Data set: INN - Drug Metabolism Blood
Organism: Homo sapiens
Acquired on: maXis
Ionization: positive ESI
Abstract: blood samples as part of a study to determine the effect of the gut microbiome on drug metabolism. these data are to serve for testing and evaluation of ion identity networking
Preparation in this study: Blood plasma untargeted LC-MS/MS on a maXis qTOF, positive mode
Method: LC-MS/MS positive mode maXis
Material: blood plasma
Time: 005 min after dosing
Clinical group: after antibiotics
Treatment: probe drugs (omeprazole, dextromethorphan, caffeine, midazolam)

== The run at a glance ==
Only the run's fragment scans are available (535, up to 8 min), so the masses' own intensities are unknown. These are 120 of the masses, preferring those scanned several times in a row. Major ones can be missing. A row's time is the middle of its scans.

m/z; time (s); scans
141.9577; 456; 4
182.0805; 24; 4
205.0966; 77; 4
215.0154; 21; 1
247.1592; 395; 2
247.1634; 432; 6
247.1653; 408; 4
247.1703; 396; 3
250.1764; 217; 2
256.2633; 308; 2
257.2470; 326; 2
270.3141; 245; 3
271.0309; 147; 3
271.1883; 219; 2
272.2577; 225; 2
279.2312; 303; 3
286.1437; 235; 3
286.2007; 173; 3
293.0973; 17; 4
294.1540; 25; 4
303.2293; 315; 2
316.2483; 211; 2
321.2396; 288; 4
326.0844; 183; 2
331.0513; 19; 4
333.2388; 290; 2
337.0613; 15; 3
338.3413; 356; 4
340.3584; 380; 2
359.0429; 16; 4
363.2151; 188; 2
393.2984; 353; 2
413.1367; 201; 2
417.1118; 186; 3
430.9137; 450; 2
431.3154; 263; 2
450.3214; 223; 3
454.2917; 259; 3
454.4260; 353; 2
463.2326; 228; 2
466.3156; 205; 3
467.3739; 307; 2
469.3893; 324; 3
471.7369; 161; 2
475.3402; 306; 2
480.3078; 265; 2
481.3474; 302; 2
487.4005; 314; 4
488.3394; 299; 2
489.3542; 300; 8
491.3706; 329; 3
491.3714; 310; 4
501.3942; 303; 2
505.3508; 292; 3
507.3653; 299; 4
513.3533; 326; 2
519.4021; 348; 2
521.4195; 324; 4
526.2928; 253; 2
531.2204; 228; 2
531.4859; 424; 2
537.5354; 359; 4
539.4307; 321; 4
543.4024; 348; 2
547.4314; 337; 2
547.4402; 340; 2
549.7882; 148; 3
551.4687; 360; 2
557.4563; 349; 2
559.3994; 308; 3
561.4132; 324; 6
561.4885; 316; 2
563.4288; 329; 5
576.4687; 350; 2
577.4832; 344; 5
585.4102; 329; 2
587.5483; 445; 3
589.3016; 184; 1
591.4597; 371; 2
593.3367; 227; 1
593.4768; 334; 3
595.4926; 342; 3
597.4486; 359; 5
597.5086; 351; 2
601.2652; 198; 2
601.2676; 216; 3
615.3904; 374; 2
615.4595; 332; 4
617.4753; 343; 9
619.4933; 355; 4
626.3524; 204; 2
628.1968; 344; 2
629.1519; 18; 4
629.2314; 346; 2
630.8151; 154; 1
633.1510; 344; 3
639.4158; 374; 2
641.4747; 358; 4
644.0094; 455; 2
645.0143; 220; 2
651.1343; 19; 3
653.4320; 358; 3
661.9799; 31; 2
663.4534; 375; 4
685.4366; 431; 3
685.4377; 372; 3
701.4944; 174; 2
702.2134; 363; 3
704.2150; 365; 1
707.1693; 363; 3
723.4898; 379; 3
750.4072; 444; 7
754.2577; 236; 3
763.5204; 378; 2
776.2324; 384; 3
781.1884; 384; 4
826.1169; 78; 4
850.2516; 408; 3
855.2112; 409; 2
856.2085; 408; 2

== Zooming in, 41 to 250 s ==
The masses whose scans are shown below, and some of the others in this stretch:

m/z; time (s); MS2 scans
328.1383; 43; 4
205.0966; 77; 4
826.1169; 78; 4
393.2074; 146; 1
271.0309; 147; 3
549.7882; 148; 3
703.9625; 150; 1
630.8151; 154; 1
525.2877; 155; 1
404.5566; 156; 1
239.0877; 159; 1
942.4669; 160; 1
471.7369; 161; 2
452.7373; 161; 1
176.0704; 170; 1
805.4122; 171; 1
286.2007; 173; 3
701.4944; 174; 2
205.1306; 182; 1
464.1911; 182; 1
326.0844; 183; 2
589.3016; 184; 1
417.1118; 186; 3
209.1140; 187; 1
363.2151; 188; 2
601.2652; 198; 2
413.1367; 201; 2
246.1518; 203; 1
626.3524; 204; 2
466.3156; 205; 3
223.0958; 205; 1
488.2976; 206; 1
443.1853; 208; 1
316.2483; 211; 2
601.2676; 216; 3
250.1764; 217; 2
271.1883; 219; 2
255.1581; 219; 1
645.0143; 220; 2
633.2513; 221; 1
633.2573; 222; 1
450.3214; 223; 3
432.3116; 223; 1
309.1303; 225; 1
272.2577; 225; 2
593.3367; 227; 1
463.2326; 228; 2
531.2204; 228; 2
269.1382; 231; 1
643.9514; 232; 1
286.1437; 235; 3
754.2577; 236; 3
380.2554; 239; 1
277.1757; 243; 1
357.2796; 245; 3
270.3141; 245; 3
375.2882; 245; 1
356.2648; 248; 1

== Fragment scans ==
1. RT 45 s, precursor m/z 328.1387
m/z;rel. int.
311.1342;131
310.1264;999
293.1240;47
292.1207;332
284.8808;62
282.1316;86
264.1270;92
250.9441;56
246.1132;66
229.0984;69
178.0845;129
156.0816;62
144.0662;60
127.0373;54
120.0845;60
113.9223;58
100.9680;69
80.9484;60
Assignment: Likely formula C15H21NO7 ([M+H]+, ion C15H22NO7+). Confidence 0.77.
Fragment ions:
310.1264 C15H20NO6+ (H2O lost)
292.1207 C15H18NO5+ (2 H2O lost)
282.1316 C14H20NO5+ (CH2O2 lost)
246.1132 C14H16NO3+
178.0845 C10H12NO2+
156.0816 C11H10N+
144.0662 C6H10NO3+
127.0373 C6H7O3+

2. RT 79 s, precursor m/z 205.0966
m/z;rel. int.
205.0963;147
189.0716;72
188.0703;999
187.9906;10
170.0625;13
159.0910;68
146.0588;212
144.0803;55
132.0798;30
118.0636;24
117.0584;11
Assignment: [M+H]+, C11H12N2O2, NC(Cc1c[nH]c2ccccc12)C(=O)O, Tryptophan [level 2] The spectrum does not separate it from O=C(O)CNCc1c[nH]c2ccccc12.
Fragment ions:
205.0963 C11H13N2O2+ precursor
188.0703 C11H10NO2+ (NH3 lost)
159.0910 C10H11N2+ (CH2O2 lost)
146.0588 C9H8NO+ (C2H5NO lost)
144.0803 C10H10N+ (CH3NO2 lost)
132.0798 C9H10N+ (C2H3NO2 lost)
118.0636 C8H8N+ (C3H5NO2 lost)

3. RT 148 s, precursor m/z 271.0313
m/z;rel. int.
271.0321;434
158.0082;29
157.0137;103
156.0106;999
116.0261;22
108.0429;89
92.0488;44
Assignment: C9H10N4O2S2, seen as [M+H]+. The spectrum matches sulfamethizole, Cc1nnc(NS(=O)(=O)c2ccc(N)cc2)s1 (MSI level 2).
Fragment ions:
271.0321 C9H11N4O2S2+ precursor
158.0082 C6H8NS2+
156.0106 C6H6NO2S+
92.0488 C6H6N+

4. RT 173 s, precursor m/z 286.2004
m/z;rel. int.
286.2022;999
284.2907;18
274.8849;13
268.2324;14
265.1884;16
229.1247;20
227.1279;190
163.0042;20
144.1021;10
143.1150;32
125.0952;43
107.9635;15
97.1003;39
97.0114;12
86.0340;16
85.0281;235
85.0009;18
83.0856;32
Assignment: Fragments are those of a acylcarnitine. Mass fits CAR 8:1, C15H27NO4, as [M+H]+. Double-bond position and branching are not determined.
Fragment ions:
286.2022 C15H28NO4+ precursor
227.1279 C12H19O4+ (C3H9N lost)
144.1021 C7H14NO2+
125.0952 C8H13O+
97.1003 C7H13+
85.0281 C4H5O2+
83.0856 C6H11+

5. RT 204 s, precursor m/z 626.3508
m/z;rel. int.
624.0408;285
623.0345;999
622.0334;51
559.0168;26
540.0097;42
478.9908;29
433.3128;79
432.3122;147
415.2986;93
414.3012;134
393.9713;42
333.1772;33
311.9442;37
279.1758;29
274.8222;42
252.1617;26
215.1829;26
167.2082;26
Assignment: Likely formula C32H51NO11 ([M+H]+, ion C32H52NO11+). Some main peaks are unassigned, so the spectrum may be mixed.

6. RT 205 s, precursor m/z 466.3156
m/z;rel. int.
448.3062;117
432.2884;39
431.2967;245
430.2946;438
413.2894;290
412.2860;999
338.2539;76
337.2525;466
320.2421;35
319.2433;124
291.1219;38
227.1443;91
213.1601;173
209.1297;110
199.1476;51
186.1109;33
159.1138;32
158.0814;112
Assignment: Level 3: C26H43NO6 | [M+H]+ | glycocholic acid or isomer | CC(CCC(=O)NCC(=O)O)C1CCC2C3C(O)CC4CC(O)CCC4(C)C3CC(O)C12C.
Fragment ions:
448.3062 C26H42NO5+ (H2O lost)
430.2946 C26H40NO4+ (2 H2O lost)
412.2860 C26H38NO3+ (3 H2O lost)
337.2525 C24H33O+
320.2421 C16H34NO5+
319.2433 C24H31+
227.1443 C16H19O+
199.1476 C15H19+
158.0814 C7H12NO3+

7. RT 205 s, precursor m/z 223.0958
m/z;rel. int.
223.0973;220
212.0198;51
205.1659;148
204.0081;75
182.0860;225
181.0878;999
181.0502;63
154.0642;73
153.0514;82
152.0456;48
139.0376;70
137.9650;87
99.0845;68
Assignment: Likely formula C12H14O4 ([M+H]+, ion C12H15O4+). A better scan would help confirm this. Confidence 0.91.
Fragment ions:
223.0973 C12H15O4+ precursor
181.0878 C10H13O3+ (C2H2O lost)
181.0502 C9H9O4+ (C3H6 lost)
139.0376 C7H7O3+ (C5H8O lost)

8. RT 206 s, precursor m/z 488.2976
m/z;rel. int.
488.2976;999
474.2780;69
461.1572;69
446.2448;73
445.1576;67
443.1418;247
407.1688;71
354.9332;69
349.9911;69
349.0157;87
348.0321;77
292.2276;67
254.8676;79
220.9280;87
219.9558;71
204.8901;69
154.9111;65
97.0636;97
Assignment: Comes out with scan 6, and together they fit one molecule, C26H43NO6, as [M+H]+ there and [M+Na]+ here. So this ion is probably C26H43NNaO6+.

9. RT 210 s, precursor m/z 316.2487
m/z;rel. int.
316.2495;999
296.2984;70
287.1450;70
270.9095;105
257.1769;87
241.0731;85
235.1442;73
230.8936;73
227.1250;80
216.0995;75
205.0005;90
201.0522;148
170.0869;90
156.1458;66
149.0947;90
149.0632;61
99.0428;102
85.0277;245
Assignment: Ion formula probably C17H34NO4+.

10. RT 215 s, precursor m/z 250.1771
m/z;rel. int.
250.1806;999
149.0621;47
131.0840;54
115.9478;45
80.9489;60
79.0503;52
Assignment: Ion formula probably C15H24NO2+. A better scan would help confirm this.

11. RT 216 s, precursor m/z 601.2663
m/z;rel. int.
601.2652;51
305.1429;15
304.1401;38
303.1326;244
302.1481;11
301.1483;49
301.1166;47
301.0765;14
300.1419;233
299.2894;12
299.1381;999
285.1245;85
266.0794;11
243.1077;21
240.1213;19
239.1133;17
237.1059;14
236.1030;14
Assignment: The ion is C33H37N4O7+. Confidence 0.95.

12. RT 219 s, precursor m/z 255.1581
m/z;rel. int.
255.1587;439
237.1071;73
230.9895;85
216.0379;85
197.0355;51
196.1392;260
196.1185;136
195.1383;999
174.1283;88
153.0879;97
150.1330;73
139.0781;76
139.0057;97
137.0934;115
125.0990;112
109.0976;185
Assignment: Likely formula C14H22O4 ([M+H]+, ion C14H23O4+). A better scan would help confirm this. Confidence 0.72.
Fragment ions:
255.1587 C14H23O4+ precursor
195.1383 C12H19O2+ (C2H4O2 lost)

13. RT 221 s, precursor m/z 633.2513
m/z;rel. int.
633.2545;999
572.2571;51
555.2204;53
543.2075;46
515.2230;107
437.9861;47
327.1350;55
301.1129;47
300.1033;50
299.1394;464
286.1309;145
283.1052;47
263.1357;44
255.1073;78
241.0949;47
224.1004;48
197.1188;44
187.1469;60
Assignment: Ion formula probably C33H37N4O9+. This spectrum alone may not be enough to confirm it. Confidence 0.54.
Fragment ions:
633.2545 C33H37N4O9+ precursor
555.2204 C31H31N4O6+ (C2H6O3 lost)
301.1129 C11H17N4O6+
299.1394 C17H19N2O3+
263.1357 C9H19N4O5+
197.1188 C11H17O3+
187.1469 C14H19+

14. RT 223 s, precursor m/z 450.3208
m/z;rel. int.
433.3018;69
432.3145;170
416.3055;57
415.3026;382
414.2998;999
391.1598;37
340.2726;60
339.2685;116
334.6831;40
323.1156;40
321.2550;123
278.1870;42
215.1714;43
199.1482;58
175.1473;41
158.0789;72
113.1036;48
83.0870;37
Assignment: Glycoursodeoxycholic acid, CC(CCC(=O)NCC(=O)O)C1CCC2C3C(O)CC4CC(O)CCC4(C)C3CCC12C or a close isomer (C26H43NO5, [M+H]+). Confidence 0.94.
Fragment ions:
432.3145 C26H42NO4+ (H2O lost)
414.2998 C26H40NO3+ (2 H2O lost)
339.2685 C24H35O+
321.2550 C24H33+
199.1482 C15H19+
175.1473 C13H19+

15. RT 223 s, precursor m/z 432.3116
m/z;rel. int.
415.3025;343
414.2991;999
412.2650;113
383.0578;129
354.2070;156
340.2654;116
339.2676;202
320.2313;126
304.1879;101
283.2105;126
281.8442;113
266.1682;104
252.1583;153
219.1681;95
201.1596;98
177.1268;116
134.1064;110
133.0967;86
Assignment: Elutes with scan 14, and the two masses fit one molecule, C26H43NO5, as [M+H]+ there and [M+H-H2O]+ here. That would make the ion C26H42NO4+.
Fragment ions:
414.2991 C26H40NO3+ (H2O lost)
340.2654 C23H34NO+ (C3H8O3 lost)
339.2676 C24H35O+ (C2H7NO3 lost)
304.1879 C18H26NO3+
252.1583 C14H22NO3+
177.1268 C12H17O+

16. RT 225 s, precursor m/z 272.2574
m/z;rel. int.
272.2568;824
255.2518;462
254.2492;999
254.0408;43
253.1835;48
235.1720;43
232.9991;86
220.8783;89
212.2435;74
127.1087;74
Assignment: Ion formula probably C16H34NO2+. Confidence 0.80.
Ranked candidates for C16H33NO2 [M+H]+:
3-dehydrohexadecasphinganine, CCCCCCCCCCCCCC(=O)C(N)CO: 0.17
something else: 0.83
Fragment ions:
272.2568 C16H34NO2+ precursor
254.2492 C16H32NO+ (H2O lost)

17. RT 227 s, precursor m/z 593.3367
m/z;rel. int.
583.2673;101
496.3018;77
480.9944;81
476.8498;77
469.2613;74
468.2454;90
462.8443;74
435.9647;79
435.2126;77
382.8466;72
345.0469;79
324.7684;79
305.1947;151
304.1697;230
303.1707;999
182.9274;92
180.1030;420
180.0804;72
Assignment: Likely formula C33H44N4O6 ([M+H]+, ion C33H45N4O6+). Confidence 0.76.
Ranked candidates for C33H44N4O6 [M+H]+:
Urobilinogen, CCC1=C(C)C(Cc2[nH]c(Cc3[nH]c(CC4NC(=O)C(C)=C4CC)c(C)c3CCC(=O)O)c(CCC(=O)O)c2C)NC1=O: 0.46
CCC1=C(C)C(Cc2[nH]c(Cc3[nH]c(CC4NC(=O)C(CC)=C4C)c(C)c3CCC(=O)O)c(CCC(=O)O)c2C)NC1=O: 0.04
something else: 0.50
Fragment ions:
469.2613 C28H37O6+
468.2454 C26H34N3O5+
435.2126 C27H31O5+
304.1697 C21H22NO+
303.1707 C17H23N2O3+
180.1030 C10H14NO2+
180.0804 C13H10N+

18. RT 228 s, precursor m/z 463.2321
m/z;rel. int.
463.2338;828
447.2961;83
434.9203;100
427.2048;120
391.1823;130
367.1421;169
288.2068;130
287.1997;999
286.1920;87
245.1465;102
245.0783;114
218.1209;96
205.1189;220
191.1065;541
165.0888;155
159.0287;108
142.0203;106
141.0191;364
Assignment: Ion formula probably C25H35O8+. A better scan would help confirm this. Confidence 0.77.
Fragment ions:
463.2338 C25H35O8+ precursor
367.1421 C18H23O8+ (C7H12 lost)
287.1997 C19H27O2+
245.0783 C14H13O4+
191.1065 C12H15O2+
159.0287 C6H7O5+
141.0191 C6H5O4+

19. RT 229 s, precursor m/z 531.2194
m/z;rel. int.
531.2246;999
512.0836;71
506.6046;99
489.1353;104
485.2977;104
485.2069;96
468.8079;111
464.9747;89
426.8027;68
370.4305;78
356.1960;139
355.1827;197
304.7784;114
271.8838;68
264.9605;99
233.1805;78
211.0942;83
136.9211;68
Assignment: Ion formula probably C26H36NaO10+. A better scan would help confirm this.

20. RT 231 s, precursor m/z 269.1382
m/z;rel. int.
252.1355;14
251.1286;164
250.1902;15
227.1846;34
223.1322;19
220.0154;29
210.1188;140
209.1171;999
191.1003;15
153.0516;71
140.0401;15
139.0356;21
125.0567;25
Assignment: The ion is C14H21O5+. Another ion of the same compound would help confirm this. Confidence 0.96.
Fragment ions:
251.1286 C14H19O4+ (H2O lost)
209.1171 C12H17O3+ (C2H4O2 lost)

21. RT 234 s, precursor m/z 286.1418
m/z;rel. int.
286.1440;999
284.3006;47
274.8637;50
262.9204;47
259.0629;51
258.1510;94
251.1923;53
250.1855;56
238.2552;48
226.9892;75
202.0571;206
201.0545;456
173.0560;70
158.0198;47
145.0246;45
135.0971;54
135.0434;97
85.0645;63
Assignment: [M+H]+ of C17H19NO3; a weak lead is Piperine, O=C(C=CC=Cc1ccc2c(c1)OCO2)N1CCCCC1 or something close to it.

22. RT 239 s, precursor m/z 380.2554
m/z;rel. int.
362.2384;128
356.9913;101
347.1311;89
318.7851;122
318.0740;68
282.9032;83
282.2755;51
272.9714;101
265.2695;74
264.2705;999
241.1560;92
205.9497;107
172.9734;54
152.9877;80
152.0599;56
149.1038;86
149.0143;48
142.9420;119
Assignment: The ion is C18H39NO5P+. Some main peaks are unassigned, so the spectrum may be mixed.

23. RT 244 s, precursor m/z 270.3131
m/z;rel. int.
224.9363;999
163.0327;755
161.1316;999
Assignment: Ion formula probably C18H40N+. A better scan would help confirm this.

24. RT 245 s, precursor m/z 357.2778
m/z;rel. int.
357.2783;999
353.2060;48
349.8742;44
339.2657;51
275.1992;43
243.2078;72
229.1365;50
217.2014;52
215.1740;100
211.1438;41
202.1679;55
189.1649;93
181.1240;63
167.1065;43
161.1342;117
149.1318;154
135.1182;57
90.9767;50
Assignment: Ion formula probably C24H37O2+. Confidence 0.84.
Fragment ions:
357.2783 C24H37O2+ precursor
339.2657 C24H35O+ (H2O lost)
275.1992 C18H27O2+ (C6H10 lost)
189.1649 C14H21+
181.1240 C11H17O2+
167.1065 C10H15O2+
161.1342 C12H17+
149.1318 C11H17+
135.1182 C10H15+

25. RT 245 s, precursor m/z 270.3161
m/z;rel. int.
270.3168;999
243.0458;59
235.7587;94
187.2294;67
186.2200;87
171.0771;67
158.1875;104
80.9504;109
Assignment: Ion formula probably C18H40N+.

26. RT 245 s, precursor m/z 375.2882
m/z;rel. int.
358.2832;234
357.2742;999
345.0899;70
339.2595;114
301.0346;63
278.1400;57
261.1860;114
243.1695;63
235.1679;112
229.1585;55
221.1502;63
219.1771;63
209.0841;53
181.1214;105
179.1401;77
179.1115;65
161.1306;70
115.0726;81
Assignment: Likely formula C24H38O3 ([M+H]+, ion C24H39O3+).

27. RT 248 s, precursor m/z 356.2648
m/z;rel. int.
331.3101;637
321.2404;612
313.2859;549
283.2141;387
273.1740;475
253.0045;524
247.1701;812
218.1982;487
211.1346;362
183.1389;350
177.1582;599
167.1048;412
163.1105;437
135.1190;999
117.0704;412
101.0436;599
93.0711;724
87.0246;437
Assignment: By mass alone: 93.0711 C7H9+.

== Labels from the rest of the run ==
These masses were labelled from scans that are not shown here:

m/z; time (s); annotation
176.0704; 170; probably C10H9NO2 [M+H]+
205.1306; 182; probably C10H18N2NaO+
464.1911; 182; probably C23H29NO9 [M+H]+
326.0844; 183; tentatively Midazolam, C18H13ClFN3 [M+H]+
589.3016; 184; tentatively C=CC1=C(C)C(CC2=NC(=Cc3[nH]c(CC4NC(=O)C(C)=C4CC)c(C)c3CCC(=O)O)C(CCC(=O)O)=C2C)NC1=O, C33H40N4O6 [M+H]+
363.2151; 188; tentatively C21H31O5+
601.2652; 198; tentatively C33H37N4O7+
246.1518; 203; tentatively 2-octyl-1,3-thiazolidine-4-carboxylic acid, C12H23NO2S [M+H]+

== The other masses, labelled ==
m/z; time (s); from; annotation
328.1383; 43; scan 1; probably C15H21NO7 [M+H]+
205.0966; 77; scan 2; putatively Tryptophan or an isomer, C11H12N2O2 [M+H]+
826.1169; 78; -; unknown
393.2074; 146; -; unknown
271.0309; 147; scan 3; putatively sulfamethizole, C9H10N4O2S2 [M+H]+, often an added standard
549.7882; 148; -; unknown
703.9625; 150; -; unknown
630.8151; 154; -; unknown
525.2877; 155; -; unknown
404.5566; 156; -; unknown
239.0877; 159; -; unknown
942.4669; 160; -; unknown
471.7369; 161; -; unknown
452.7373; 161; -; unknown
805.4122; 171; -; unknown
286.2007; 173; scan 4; CAR 8:1, C15H27NO4 [M+H]+
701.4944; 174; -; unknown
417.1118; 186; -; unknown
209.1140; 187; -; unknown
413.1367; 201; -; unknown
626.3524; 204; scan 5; probably C32H51NO11 [M+H]+ (the spectrum may be mixed)
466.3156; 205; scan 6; tentatively glycocholic acid or an isomer, C26H43NO6 [M+H]+
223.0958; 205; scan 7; probably C12H14O4 [M+H]+
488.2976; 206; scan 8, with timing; probably [M+Na]+ of the molecule that gives 466.3156 (tentatively glycocholic acid or an isomer)
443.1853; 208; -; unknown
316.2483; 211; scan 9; tentatively C17H34NO4+
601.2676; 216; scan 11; C33H37N4O7+
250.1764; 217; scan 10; tentatively C15H24NO2+
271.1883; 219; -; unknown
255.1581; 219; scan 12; probably C14H22O4 [M+H]+
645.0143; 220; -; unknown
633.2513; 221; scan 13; tentatively C33H37N4O9+
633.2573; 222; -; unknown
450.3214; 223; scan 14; Glycoursodeoxycholic acid or an isomer, C26H43NO5 [M+H]+
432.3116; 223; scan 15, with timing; probably [M+H-H2O]+ of the molecule that gives 450.3214 (Glycoursodeoxycholic acid or an isomer)
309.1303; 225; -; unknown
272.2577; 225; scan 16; tentatively C16H34NO2+
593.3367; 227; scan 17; probably C33H44N4O6 [M+H]+
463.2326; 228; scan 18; tentatively C25H35O8+
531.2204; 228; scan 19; tentatively C26H36NaO10+
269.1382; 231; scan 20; probably C14H21O5+
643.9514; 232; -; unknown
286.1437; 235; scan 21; tentatively Piperine or an isomer, C17H19NO3 [M+H]+
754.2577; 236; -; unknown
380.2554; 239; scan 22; probably C18H39NO5P+ (the spectrum may be mixed)
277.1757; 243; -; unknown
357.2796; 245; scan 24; tentatively C24H37O2+
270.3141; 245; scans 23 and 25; tentatively C18H40N+
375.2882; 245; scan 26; probably C24H38O3 [M+H]+
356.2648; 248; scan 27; unknown

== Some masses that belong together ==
- At 205 s, 2 masses probably come from one molecule, tentatively glycocholic acid or an isomer (C26H43NO6): 466.3156 [M+H]+ and 488.2976 [M+Na]+.
- At 223 s, 2 masses probably come from one molecule, Glycoursodeoxycholic acid or an isomer (C26H43NO5): 450.3214 [M+H]+ and 432.3116 [M+H-H2O]+.